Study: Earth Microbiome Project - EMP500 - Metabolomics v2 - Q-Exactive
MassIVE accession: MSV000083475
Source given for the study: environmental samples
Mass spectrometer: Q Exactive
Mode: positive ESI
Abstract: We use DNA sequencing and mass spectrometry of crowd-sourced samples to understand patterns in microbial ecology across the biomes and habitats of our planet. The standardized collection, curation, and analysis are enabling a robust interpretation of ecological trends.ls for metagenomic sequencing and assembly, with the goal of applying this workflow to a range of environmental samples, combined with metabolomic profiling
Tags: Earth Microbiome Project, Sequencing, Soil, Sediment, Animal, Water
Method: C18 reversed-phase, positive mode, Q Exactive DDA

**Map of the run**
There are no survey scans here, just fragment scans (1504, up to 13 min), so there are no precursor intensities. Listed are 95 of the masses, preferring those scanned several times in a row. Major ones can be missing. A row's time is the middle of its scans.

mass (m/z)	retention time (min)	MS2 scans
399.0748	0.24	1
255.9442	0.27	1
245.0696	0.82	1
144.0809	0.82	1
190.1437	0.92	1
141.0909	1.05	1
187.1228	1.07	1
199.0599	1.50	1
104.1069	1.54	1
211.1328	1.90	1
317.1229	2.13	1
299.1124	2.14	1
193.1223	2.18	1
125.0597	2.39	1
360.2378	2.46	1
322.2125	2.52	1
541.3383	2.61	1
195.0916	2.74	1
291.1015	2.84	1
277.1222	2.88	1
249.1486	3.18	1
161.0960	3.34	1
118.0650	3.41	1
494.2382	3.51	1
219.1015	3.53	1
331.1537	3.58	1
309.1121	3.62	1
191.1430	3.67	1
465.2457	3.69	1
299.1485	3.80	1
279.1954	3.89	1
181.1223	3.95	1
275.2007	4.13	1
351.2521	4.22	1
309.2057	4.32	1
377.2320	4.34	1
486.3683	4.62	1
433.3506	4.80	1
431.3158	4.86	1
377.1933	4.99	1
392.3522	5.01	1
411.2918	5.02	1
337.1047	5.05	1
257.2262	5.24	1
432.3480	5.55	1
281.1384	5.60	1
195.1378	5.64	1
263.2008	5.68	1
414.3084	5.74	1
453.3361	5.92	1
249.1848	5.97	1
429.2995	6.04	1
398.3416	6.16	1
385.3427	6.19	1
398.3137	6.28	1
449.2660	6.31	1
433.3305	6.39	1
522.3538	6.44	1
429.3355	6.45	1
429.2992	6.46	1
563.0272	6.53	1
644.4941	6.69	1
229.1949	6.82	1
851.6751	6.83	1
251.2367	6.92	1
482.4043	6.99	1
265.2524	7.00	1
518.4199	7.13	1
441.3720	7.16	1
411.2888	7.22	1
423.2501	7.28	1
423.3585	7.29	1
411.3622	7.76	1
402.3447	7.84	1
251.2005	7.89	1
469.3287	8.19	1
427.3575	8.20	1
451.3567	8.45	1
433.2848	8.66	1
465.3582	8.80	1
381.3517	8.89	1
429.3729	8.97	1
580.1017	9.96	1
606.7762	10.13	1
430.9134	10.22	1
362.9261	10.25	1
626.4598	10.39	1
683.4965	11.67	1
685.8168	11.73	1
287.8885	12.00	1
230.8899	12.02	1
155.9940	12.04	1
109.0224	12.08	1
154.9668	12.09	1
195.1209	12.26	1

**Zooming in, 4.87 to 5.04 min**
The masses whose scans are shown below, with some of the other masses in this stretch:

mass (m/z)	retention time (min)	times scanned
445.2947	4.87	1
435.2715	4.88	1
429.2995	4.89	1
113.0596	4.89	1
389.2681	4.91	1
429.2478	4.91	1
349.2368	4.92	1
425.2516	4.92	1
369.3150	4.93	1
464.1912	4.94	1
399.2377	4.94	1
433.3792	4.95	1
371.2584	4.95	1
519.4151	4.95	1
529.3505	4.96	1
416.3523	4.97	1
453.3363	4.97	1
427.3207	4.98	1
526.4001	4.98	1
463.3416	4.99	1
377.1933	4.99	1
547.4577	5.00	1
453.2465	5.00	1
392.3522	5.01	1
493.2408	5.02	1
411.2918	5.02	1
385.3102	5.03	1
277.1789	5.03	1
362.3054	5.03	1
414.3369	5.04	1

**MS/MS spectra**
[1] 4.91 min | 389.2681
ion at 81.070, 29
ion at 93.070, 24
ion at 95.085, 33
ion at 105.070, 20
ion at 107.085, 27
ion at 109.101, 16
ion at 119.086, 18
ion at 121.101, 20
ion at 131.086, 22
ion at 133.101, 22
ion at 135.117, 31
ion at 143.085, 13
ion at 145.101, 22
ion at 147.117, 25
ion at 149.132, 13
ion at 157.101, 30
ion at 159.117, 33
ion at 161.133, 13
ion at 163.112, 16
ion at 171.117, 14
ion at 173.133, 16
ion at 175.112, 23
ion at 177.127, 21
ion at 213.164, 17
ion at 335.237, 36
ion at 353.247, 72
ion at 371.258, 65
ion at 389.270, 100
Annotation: Likely formula C24H40O6 ([M+H-2H2O]+, ion C24H37O4+). Estimated probability 0.80. Class: Steroids and steroid derivatives.
Assigned peaks: m/z 389.270 precursor; m/z 371.258 C24H35O3+ (H2O lost); m/z 353.247 C24H33O2+ (2 H2O lost); m/z 335.237 C24H31O+ (3 H2O lost); m/z 213.164 C16H21+; m/z 177.127 C12H17O+; m/z 175.112 C12H15O+; m/z 173.133 C13H17+; m/z 171.117 C13H15+; m/z 163.112 C11H15O+; m/z 161.133 C12H17+; m/z 159.117 C12H15+; m/z 157.101 C12H13+; m/z 149.132 C11H17+; m/z 147.117 C11H15+; m/z 145.101 C11H13+; m/z 143.085 C11H11+; m/z 135.117 C10H15+; m/z 131.086 C10H11+; m/z 119.086 C9H11+; m/z 109.101 C8H13+; m/z 107.085 C8H11+; m/z 105.070 C8H9+; m/z 95.085 C7H11+; m/z 93.070 C7H9+; m/z 81.070 C6H9+
Structure candidates, most likely first: 3beta,7alpha,12alpha-Trihydroxychol-5-en-24-oic Acid, CC(CCC(=O)O)C1CCC2C3C(O)C=C4CC(O)CCC4(C)C3CC(O)C12C as [M+H-H2O]+, p=11%; CC(CCC(=O)O)C1CCC2C3C(O)C(O)C4CC(O)CCC4(C)C3CC(O)C12C as [M+H-2H2O]+, p=5%; CC(CCC(=O)O)C1CCC2C3C(=O)C(O)C4CC(O)CCC4(C)C3CCC12C as [M+H-H2O]+, p=4%; other, p=80%

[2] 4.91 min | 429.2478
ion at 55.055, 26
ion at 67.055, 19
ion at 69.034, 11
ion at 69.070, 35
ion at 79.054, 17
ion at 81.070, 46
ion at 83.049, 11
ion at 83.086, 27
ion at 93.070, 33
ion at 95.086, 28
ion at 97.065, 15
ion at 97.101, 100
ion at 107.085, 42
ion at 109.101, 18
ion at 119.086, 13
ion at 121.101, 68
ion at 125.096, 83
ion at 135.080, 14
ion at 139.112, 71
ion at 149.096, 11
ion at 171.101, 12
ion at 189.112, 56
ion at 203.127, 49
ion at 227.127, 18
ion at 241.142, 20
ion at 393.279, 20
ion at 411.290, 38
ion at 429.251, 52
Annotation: Candidate ion formulas, none certain: C22H37O8+ 0.90. Assuming C22H37O8+: assigned product ions: 227.127 C12H19O4+, 203.127 C10H19O4+, 189.112 C9H17O4+, 171.101 C9H15O3+, 149.096 C10H13O+, 139.112 C9H15O+, 135.080 C9H11O+, 125.096 C8H13O+, 119.086 C9H11+, 109.101 C8H13+, 107.085 C8H11+, 97.101 C7H13+, 97.065 C6H9O+, 95.086 C7H11+, 93.070 C7H9+, 83.086 C6H11+, 83.049 C5H7O+, 81.070 C6H9+, 79.054 C6H7+, 69.070 C5H9+, 69.034 C4H5O+, 67.055 C5H7+, 55.055 C4H7+. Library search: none.

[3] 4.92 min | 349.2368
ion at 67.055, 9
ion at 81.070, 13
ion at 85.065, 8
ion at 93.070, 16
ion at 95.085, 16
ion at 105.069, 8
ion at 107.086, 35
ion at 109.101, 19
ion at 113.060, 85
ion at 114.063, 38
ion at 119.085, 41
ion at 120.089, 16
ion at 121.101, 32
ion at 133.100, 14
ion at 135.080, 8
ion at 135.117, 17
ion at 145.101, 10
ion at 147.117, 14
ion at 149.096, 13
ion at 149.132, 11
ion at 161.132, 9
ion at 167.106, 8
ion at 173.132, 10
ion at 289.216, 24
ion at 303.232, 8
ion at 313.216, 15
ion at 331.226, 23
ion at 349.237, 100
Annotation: Ion formula C21H33O4+; adduct and structure open. Estimated probability 1.00.
Assigned peaks: m/z 349.237 precursor; m/z 331.226 C21H31O3+ (H2O lost); m/z 313.216 C21H29O2+ (2 H2O lost); m/z 303.232 C20H31O2+ (CH2O2 lost); m/z 289.216 C19H29O2+ (C2H4O2 lost); m/z 173.132 C13H17+; m/z 167.106 C10H15O2+; m/z 161.132 C12H17+; m/z 149.132 C11H17+; m/z 149.096 C10H13O+; m/z 147.117 C11H15+; m/z 145.101 C11H13+; m/z 135.117 C10H15+; m/z 135.080 C9H11O+; m/z 119.085 C9H11+; m/z 113.060 C6H9O2+; m/z 109.101 C8H13+; m/z 107.086 C8H11+; m/z 105.069 C8H9+; m/z 95.085 C7H11+; m/z 93.070 C7H9+; m/z 85.065 C5H9O+; m/z 81.070 C6H9+; m/z 67.055 C5H7+
Structure candidates for C21H32O4 [M+H]+, most likely first: Alfadolone, CC12CC(=O)C3C(CCC4CC(O)CCC43C)C1CCC2C(=O)CO, p=28%; CC(=O)C1(O)CCC2C3CCC4CC(O)CCC4(C)C3C(=O)CC21C, p=4%; other, p=68%

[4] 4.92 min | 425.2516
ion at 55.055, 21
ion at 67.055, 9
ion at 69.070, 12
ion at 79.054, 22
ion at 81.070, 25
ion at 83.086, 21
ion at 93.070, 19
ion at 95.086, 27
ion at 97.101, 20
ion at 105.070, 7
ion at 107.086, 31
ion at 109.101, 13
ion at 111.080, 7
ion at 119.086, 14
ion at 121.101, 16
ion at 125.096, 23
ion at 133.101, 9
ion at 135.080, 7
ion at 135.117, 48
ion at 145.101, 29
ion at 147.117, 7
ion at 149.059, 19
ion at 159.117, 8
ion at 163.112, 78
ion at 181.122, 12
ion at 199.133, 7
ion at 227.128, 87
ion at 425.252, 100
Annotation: Likely formula C23H36O7 ([M+H]+, ion C23H37O7+). Estimated probability 0.75.
Assigned peaks: m/z 425.252 precursor; m/z 227.128 C12H19O4+; m/z 199.133 C11H19O3+; m/z 181.122 C11H17O2+; m/z 163.112 C11H15O+; m/z 159.117 C12H15+; m/z 149.059 C9H9O2+; m/z 147.117 C11H15+; m/z 145.101 C11H13+; m/z 135.117 C10H15+; m/z 135.080 C9H11O+; m/z 125.096 C8H13O+; m/z 119.086 C9H11+; m/z 111.080 C7H11O+; m/z 109.101 C8H13+; m/z 107.086 C8H11+; m/z 105.070 C8H9+; m/z 97.101 C7H13+; m/z 95.086 C7H11+; m/z 93.070 C7H9+; m/z 83.086 C6H11+; m/z 81.070 C6H9+; m/z 79.054 C6H7+; m/z 69.070 C5H9+; m/z 67.055 C5H7+; m/z 55.055 C4H7+

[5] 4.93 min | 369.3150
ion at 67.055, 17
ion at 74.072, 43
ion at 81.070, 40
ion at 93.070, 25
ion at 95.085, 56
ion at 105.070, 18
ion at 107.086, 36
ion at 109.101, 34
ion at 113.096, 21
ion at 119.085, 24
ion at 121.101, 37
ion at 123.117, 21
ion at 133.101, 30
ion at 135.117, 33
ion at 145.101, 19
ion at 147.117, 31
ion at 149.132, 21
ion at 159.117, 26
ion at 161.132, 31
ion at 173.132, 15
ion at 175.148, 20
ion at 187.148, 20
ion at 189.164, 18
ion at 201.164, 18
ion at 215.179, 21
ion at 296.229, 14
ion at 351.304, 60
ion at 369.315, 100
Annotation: Ion formula C26H41O+; adduct and structure open. Estimated probability 1.00.
Assigned peaks: m/z 369.315 precursor; m/z 351.304 C26H39+ (H2O lost); m/z 215.179 C16H23+; m/z 201.164 C15H21+; m/z 189.164 C14H21+; m/z 187.148 C14H19+; m/z 175.148 C13H19+; m/z 173.132 C13H17+; m/z 161.132 C12H17+; m/z 159.117 C12H15+; m/z 149.132 C11H17+; m/z 147.117 C11H15+; m/z 145.101 C11H13+; m/z 135.117 C10H15+; m/z 123.117 C9H15+; m/z 119.085 C9H11+; m/z 113.096 C7H13O+; m/z 109.101 C8H13+; m/z 107.086 C8H11+; m/z 105.070 C8H9+; m/z 95.085 C7H11+; m/z 93.070 C7H9+; m/z 81.070 C6H9+; m/z 67.055 C5H7+

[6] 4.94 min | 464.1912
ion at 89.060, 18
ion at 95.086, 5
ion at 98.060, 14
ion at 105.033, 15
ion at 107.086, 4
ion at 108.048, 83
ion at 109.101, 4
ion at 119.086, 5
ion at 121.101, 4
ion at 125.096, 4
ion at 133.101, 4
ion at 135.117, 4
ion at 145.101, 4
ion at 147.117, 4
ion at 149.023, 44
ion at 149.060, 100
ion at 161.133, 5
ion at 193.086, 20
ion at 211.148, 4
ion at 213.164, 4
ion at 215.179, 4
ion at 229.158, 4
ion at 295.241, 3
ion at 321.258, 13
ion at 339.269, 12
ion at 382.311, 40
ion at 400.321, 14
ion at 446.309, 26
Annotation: Likely formula C23H26O9 ([M+NH4]+, ion C23H30NO9+). Estimated probability 0.92. Class: Benzene and substituted derivatives. This scan alone may not settle the call.
Assigned peaks: m/z 213.164 C16H21+; m/z 193.086 C11H13O3+; m/z 161.133 C12H17+; m/z 149.060 C9H9O2+; m/z 149.023 C8H5O3+; m/z 119.086 C9H11+; m/z 109.101 C8H13+; m/z 107.086 C8H11+; m/z 105.033 C7H5O+; m/z 95.086 C7H11+; m/z 89.060 C4H9O2+
Structure candidates for C23H26O9 [M+NH4]+, most likely first: O=C(OCCOCCOC(=O)c1ccccc1C(=O)OCCOCCO)c1ccccc1 (in silico), p=20%; other, p=80%

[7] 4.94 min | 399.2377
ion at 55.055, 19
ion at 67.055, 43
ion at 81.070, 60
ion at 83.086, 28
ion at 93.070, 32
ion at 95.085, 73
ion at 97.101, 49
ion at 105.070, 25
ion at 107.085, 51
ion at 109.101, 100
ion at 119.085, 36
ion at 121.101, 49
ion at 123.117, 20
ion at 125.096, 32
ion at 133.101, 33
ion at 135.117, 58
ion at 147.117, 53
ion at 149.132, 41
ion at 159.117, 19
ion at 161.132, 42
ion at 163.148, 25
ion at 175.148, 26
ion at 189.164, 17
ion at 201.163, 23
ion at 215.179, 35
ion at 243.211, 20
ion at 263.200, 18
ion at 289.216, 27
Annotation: Ion formula probably C21H35O7+. Estimated probability 0.55.
Assigned peaks: m/z 289.216 C19H29O2+; m/z 263.200 C17H27O2+; m/z 243.211 C18H27+; m/z 215.179 C16H23+; m/z 201.163 C15H21+; m/z 189.164 C14H21+; m/z 175.148 C13H19+; m/z 163.148 C12H19+; m/z 161.132 C12H17+; m/z 159.117 C12H15+; m/z 149.132 C11H17+; m/z 147.117 C11H15+; m/z 135.117 C10H15+; m/z 125.096 C8H13O+; m/z 123.117 C9H15+; m/z 119.085 C9H11+; m/z 109.101 C8H13+; m/z 107.085 C8H11+; m/z 105.070 C8H9+; m/z 97.101 C7H13+; m/z 95.085 C7H11+; m/z 93.070 C7H9+; m/z 83.086 C6H11+; m/z 81.070 C6H9+; m/z 67.055 C5H7+; m/z 55.055 C4H7+

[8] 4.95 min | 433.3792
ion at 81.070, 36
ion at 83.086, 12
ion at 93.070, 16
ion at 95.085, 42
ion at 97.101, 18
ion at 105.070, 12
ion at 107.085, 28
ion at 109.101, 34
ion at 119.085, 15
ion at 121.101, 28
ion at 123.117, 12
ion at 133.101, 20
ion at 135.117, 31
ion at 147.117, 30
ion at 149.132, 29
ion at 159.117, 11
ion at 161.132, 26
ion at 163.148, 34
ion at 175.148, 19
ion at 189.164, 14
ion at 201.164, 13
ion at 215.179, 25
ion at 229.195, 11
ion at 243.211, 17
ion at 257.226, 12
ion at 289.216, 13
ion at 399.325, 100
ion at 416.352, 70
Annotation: Ion formula probably C27H49N2O2+. Estimated probability 0.77.
Assigned peaks: m/z 416.352 C27H46NO2+ (NH3 lost); m/z 289.216 C19H29O2+; m/z 257.226 C19H29+; m/z 243.211 C18H27+; m/z 229.195 C17H25+; m/z 215.179 C16H23+; m/z 201.164 C15H21+; m/z 189.164 C14H21+; m/z 175.148 C13H19+; m/z 163.148 C12H19+; m/z 161.132 C12H17+; m/z 159.117 C12H15+; m/z 149.132 C11H17+; m/z 147.117 C11H15+; m/z 135.117 C10H15+; m/z 123.117 C9H15+; m/z 119.085 C9H11+; m/z 109.101 C8H13+; m/z 107.085 C8H11+; m/z 105.070 C8H9+; m/z 97.101 C7H13+; m/z 95.085 C7H11+; m/z 93.070 C7H9+; m/z 83.086 C6H11+; m/z 81.070 C6H9+

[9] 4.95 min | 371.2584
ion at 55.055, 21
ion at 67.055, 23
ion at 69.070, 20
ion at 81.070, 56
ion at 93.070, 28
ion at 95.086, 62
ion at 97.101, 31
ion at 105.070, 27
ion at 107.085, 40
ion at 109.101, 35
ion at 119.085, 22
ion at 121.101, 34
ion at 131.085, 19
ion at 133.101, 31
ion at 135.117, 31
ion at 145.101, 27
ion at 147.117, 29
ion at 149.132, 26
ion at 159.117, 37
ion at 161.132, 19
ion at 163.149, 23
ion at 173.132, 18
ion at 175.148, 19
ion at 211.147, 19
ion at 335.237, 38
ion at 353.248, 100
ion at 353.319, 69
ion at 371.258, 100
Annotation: Ion formula probably C24H35O3+. Estimated probability 0.80.
Assigned peaks: m/z 371.258 precursor; m/z 353.248 C24H33O2+ (H2O lost); m/z 335.237 C24H31O+ (2 H2O lost); m/z 211.147 C16H19+; m/z 175.148 C13H19+; m/z 173.132 C13H17+; m/z 163.149 C12H19+; m/z 161.132 C12H17+; m/z 159.117 C12H15+; m/z 149.132 C11H17+; m/z 147.117 C11H15+; m/z 145.101 C11H13+; m/z 135.117 C10H15+; m/z 131.085 C10H11+; m/z 119.085 C9H11+; m/z 109.101 C8H13+; m/z 107.085 C8H11+; m/z 105.070 C8H9+; m/z 97.101 C7H13+; m/z 95.086 C7H11+; m/z 93.070 C7H9+; m/z 81.070 C6H9+; m/z 69.070 C5H9+; m/z 67.055 C5H7+; m/z 55.055 C4H7+

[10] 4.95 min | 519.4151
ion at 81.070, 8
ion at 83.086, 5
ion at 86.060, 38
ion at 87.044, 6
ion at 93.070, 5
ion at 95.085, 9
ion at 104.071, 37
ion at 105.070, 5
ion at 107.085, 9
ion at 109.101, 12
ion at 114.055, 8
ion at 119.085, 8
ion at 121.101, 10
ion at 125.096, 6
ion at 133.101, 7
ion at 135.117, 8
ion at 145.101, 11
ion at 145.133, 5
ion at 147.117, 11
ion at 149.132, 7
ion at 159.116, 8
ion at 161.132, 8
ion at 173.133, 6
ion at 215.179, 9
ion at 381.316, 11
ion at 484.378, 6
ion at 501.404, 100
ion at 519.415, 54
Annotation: Tentatively CC(=O)NCCCCCNC1CCC2(C)C(C1)CC(O)C1C2CCC2(C)C(C(C)CCC(=O)O)CCC12 or a related isomer (C31H54N2O4, [M+H]+). Estimated probability 0.56. Class: Steroids and steroid derivatives.
Assigned peaks: m/z 519.415 precursor; m/z 501.404 C31H53N2O3+ (H2O lost); m/z 484.378 C31H50NO3+ (H2O + NH3 lost); m/z 215.179 C16H23+; m/z 173.133 C13H17+; m/z 161.132 C12H17+; m/z 159.116 C12H15+; m/z 149.132 C11H17+; m/z 147.117 C11H15+; m/z 145.133 C7H17N2O+; m/z 145.101 C11H13+; m/z 135.117 C10H15+; m/z 125.096 C8H13O+; m/z 119.085 C9H11+; m/z 114.055 C5H8NO2+; m/z 109.101 C8H13+; m/z 107.085 C8H11+; m/z 105.070 C8H9+; m/z 104.071 C4H10NO2+; m/z 95.085 C7H11+; m/z 93.070 C7H9+; m/z 87.044 C4H7O2+; m/z 86.060 C4H8NO+; m/z 83.086 C6H11+; m/z 81.070 C6H9+

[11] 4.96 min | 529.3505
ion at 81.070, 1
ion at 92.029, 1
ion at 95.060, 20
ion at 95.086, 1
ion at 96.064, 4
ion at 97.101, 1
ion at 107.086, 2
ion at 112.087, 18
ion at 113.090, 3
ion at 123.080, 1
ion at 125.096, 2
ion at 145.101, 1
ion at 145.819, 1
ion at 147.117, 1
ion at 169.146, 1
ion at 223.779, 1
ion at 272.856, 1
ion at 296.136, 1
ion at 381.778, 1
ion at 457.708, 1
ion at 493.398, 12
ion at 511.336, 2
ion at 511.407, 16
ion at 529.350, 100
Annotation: Fragments with one fitting formula: 147.117 C11H15+, 145.101 C11H13+, 125.096 C8H13O+, 123.080 C8H11O+, 112.087 C5H10N3+, 107.086 C8H11+, 97.101 C7H13+, 95.086 C7H11+, 95.060 C5H7N2+, 81.070 C6H9+. No formula scored well. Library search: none.

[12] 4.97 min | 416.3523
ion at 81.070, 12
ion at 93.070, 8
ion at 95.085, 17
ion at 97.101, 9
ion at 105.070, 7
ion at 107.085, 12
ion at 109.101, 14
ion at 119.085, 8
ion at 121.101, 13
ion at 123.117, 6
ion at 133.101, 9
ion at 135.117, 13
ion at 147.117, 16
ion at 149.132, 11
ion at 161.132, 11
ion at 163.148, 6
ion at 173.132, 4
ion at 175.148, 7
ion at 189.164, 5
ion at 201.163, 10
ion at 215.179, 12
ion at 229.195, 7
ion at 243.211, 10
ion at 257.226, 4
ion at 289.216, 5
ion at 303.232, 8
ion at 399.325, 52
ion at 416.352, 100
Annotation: Ion formula C27H46NO2+; adduct and structure open. Estimated probability 0.99.
Assigned peaks: m/z 416.352 precursor; m/z 399.325 C27H43O2+ (NH3 lost); m/z 303.232 C20H31O2+; m/z 289.216 C19H29O2+; m/z 257.226 C19H29+; m/z 243.211 C18H27+; m/z 229.195 C17H25+; m/z 215.179 C16H23+; m/z 201.163 C15H21+; m/z 189.164 C14H21+; m/z 175.148 C13H19+; m/z 173.132 C13H17+; m/z 163.148 C12H19+; m/z 161.132 C12H17+; m/z 149.132 C11H17+; m/z 147.117 C11H15+; m/z 135.117 C10H15+; m/z 123.117 C9H15+; m/z 119.085 C9H11+; m/z 109.101 C8H13+; m/z 107.085 C8H11+; m/z 105.070 C8H9+; m/z 97.101 C7H13+; m/z 95.085 C7H11+; m/z 93.070 C7H9+; m/z 81.070 C6H9+

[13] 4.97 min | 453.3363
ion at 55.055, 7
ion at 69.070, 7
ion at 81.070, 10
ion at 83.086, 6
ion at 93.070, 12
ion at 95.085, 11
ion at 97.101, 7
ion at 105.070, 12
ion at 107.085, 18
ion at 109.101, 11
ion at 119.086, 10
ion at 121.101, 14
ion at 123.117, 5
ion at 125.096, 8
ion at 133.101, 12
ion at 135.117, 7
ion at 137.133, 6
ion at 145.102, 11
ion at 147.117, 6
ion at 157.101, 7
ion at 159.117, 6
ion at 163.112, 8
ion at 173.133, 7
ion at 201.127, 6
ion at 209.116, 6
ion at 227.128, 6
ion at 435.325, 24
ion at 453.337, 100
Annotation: Ion formula C30H45O3+; adduct and structure open. Estimated probability 1.00.
Assigned peaks: m/z 453.337 precursor; m/z 435.325 C30H43O2+ (H2O lost); m/z 201.127 C14H17O+; m/z 173.133 C13H17+; m/z 163.112 C11H15O+; m/z 159.117 C12H15+; m/z 157.101 C12H13+; m/z 147.117 C11H15+; m/z 145.102 C11H13+; m/z 137.133 C10H17+; m/z 135.117 C10H15+; m/z 125.096 C8H13O+; m/z 123.117 C9H15+; m/z 119.086 C9H11+; m/z 109.101 C8H13+; m/z 107.085 C8H11+; m/z 105.070 C8H9+; m/z 97.101 C7H13+; m/z 95.085 C7H11+; m/z 93.070 C7H9+; m/z 83.086 C6H11+; m/z 81.070 C6H9+; m/z 69.070 C5H9+; m/z 55.055 C4H7+

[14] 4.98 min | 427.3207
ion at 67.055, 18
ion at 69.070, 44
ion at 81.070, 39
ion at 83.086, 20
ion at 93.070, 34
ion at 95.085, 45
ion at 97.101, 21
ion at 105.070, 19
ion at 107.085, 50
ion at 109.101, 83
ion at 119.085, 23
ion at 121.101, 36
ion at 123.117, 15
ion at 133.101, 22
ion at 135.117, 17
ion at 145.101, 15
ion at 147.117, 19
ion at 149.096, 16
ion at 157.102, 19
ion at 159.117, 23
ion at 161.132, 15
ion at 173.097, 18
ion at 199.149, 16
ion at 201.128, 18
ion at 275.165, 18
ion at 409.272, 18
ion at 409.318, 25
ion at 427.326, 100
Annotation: Level 3: related to the [M+H-H2O]+ ion of enoxolone, CC1(C(=O)O)CCC2(C)CCC3(C)C(=CC(=O)C4C5(C)CCC(O)C(C)(C)C5CCC43C)C2C1, with -C2H2 (-26.0157 Da). Ion formula C28H43O3+. The link is tentative.
Assigned peaks: m/z 427.326 precursor; m/z 199.149 C15H19+; m/z 161.132 C12H17+; m/z 159.117 C12H15+; m/z 157.102 C12H13+; m/z 149.096 C10H13O+; m/z 147.117 C11H15+; m/z 145.101 C11H13+; m/z 135.117 C10H15+; m/z 123.117 C9H15+; m/z 119.085 C9H11+; m/z 109.101 C8H13+; m/z 107.085 C8H11+; m/z 105.070 C8H9+; m/z 97.101 C7H13+; m/z 95.085 C7H11+; m/z 93.070 C7H9+; m/z 83.086 C6H11+; m/z 81.070 C6H9+; m/z 69.070 C5H9+; m/z 67.055 C5H7+

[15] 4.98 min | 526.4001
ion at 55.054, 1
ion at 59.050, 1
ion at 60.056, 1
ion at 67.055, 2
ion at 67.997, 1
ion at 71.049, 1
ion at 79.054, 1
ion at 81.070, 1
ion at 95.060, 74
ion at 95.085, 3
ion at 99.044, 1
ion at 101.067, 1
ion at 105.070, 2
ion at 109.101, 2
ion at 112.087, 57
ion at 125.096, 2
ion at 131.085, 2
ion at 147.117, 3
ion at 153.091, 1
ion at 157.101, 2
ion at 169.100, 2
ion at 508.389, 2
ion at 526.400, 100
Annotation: Likely formula C32H51N3O3 ([M+H]+, ion C32H52N3O3+). Estimated probability 0.77. Class: Steroids and steroid derivatives.
Assigned peaks: m/z 526.400 precursor; m/z 112.087 C5H10N3+; m/z 95.085 C7H11+; m/z 95.060 C5H7N2+
Structure candidates for C32H51N3O3 [M+H]+, most likely first: CC(CCCC(C)C1CCC2C3C(=O)CC4CC(O)CCC4(C)C3CCC12C)C(=O)NCCc1cnc[nH]1 (in silico), p=14%; other, p=86%

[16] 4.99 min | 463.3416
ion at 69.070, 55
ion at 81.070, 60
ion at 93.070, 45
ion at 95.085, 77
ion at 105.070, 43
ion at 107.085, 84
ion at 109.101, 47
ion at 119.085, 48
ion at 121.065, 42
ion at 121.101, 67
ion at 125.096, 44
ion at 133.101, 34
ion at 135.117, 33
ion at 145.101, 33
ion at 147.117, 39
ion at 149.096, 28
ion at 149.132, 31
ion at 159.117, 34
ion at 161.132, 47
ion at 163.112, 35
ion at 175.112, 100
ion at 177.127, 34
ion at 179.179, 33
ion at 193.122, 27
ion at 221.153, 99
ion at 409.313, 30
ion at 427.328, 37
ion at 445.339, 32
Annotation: Ion formula C28H47O5+; adduct and structure open. Estimated probability 0.99.
Assigned peaks: m/z 221.153 C14H21O2+; m/z 193.122 C12H17O2+; m/z 179.179 C13H23+; m/z 177.127 C12H17O+; m/z 175.112 C12H15O+; m/z 163.112 C11H15O+; m/z 161.132 C12H17+; m/z 159.117 C12H15+; m/z 149.132 C11H17+; m/z 149.096 C10H13O+; m/z 147.117 C11H15+; m/z 145.101 C11H13+; m/z 135.117 C10H15+; m/z 125.096 C8H13O+; m/z 121.065 C8H9O+; m/z 119.085 C9H11+; m/z 109.101 C8H13+; m/z 107.085 C8H11+; m/z 105.070 C8H9+; m/z 95.085 C7H11+; m/z 93.070 C7H9+; m/z 81.070 C6H9+; m/z 69.070 C5H9+

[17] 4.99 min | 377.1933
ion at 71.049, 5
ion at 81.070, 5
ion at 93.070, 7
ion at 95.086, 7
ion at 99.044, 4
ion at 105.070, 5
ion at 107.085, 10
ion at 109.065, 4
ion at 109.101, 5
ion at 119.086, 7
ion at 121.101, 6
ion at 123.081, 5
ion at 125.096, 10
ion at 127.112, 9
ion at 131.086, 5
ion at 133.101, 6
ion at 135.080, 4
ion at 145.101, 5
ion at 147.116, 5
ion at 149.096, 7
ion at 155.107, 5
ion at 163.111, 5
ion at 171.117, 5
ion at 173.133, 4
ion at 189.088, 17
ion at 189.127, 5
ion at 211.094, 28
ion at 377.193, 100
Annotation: Ion formula C19H30NaO6+; adduct and structure open. Another ion of the same compound would help confirm this. Estimated probability 0.97.
Assigned peaks: m/z 377.193 precursor; m/z 211.094 C9H16NaO4+; m/z 189.127 C13H17O+; m/z 189.088 C10H14NaO2+; m/z 173.133 C13H17+; m/z 171.117 C13H15+; m/z 163.111 C11H15O+; m/z 155.107 C9H15O2+; m/z 149.096 C10H13O+; m/z 147.116 C11H15+; m/z 145.101 C11H13+; m/z 135.080 C9H11O+; m/z 131.086 C10H11+; m/z 127.112 C8H15O+; m/z 125.096 C8H13O+; m/z 123.081 C8H11O+; m/z 119.086 C9H11+; m/z 109.101 C8H13+; m/z 109.065 C7H9O+; m/z 107.085 C8H11+; m/z 105.070 C8H9+; m/z 99.044 C5H7O2+; m/z 95.086 C7H11+; m/z 93.070 C7H9+; m/z 81.070 C6H9+; m/z 71.049 C4H7O+

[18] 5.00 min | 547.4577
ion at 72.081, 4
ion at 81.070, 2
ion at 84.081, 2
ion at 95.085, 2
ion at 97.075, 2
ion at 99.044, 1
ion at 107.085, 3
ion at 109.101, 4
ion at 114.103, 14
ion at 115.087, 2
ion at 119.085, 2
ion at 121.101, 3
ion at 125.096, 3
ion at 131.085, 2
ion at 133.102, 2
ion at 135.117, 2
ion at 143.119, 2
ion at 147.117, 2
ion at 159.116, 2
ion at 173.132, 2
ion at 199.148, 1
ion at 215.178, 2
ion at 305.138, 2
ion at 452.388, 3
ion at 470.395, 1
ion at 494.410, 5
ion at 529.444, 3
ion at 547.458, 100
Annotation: Likely formula C32H58N4O3 ([M+H]+, ion C32H59N4O3+). Estimated probability 0.78.
Assigned peaks: m/z 547.458 precursor; m/z 494.410 C32H52N3O+ (2 H2O + NH3 lost); m/z 452.388 C31H50NO+; m/z 199.148 C15H19+; m/z 173.132 C13H17+; m/z 159.116 C12H15+; m/z 147.117 C11H15+; m/z 143.119 C7H15N2O+; m/z 135.117 C10H15+; m/z 131.085 C10H11+; m/z 125.096 C8H13O+; m/z 119.085 C9H11+; m/z 115.087 C5H11N2O+; m/z 114.103 C5H12N3+; m/z 109.101 C8H13+; m/z 107.085 C8H11+; m/z 99.044 C5H7O2+; m/z 97.075 C5H9N2+; m/z 95.085 C7H11+; m/z 84.081 C5H10N+; m/z 81.070 C6H9+; m/z 72.081 C4H10N+
Structure candidates for C32H58N4O3 [M+H]+, most likely first: CC(CCCC(C)C1CCC2C3C(O)CC4CC(O)CCC4(C)C3CCC12C)C(=O)NCCCCNC(=N)N (in silico), p=9%; CC(CCC(=O)NCCCCNC(=N)N)C1CCC2C3C(CCC12C)C1(C)CCC(O)CC1CC3(O)C(C)C (in silico), p=5%; other, p=86%

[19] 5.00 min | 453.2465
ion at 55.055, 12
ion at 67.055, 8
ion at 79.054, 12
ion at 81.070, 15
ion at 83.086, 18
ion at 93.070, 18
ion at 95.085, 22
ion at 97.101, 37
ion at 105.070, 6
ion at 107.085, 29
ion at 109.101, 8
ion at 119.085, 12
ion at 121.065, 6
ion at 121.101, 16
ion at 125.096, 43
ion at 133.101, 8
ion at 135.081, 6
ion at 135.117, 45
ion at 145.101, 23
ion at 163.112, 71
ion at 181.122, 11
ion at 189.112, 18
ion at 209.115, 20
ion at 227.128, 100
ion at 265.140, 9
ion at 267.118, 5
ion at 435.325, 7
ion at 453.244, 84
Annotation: Possibly a dimer of the ion at 227.128. Fragments with one fitting formula: 163.112 C11H15O+, 145.101 C11H13+, 135.117 C10H15+, 135.081 C9H11O+, 125.096 C8H13O+, 121.065 C8H9O+, 119.085 C9H11+, 109.101 C8H13+, 107.085 C8H11+, 105.070 C8H9+, 97.101 C7H13+, 95.085 C7H11+, 93.070 C7H9+, 83.086 C6H11+, 81.070 C6H9+, 79.054 C6H7+, 67.055 C5H7+, 55.055 C4H7+. Candidate ion formulas, none certain: C22H38NaO8+ 0.11. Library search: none.

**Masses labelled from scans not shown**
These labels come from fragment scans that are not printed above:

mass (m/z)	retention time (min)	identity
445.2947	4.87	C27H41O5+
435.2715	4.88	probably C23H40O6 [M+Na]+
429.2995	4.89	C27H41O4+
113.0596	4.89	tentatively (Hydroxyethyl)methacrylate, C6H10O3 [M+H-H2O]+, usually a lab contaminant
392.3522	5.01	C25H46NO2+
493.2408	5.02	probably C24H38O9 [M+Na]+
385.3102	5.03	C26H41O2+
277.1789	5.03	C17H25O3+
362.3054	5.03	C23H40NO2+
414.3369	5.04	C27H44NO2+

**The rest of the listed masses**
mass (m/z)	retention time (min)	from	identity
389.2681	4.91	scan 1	probably C24H40O6 [M+H-2H2O]+
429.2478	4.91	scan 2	no label
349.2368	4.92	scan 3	C21H33O4+
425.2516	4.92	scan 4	probably C23H36O7 [M+H]+
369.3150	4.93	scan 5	C26H41O+
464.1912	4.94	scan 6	probably C23H26O9 [M+NH4]+
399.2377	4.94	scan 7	tentatively C21H35O7+
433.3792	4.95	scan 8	tentatively C27H49N2O2+
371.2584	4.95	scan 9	tentatively C24H35O3+
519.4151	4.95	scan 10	tentatively CC(=O)NCCCCCNC1CCC2(C)C(C1)CC(O)C1C2CCC2(C)C(C(C)CCC(=O)O)CCC12 or an isomer, C31H54N2O4 [M+H]+
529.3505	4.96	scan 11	no label
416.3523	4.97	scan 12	C27H46NO2+
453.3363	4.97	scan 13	C30H45O3+
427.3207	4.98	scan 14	C28H43O3+
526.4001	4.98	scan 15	probably C32H51N3O3 [M+H]+
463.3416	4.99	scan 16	C28H47O5+
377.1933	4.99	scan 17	probably C19H30NaO6+
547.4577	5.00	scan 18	probably C32H58N4O3 [M+H]+
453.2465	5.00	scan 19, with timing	probably [M+H-H2O]+ of the molecule that gives 493.2408 (C24H38O9)
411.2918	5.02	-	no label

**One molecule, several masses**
- At 5.02 min, 2 masses probably come from one molecule, C24H38O9: 493.2408 [M+Na]+ and 453.2465 [M+H-H2O]+.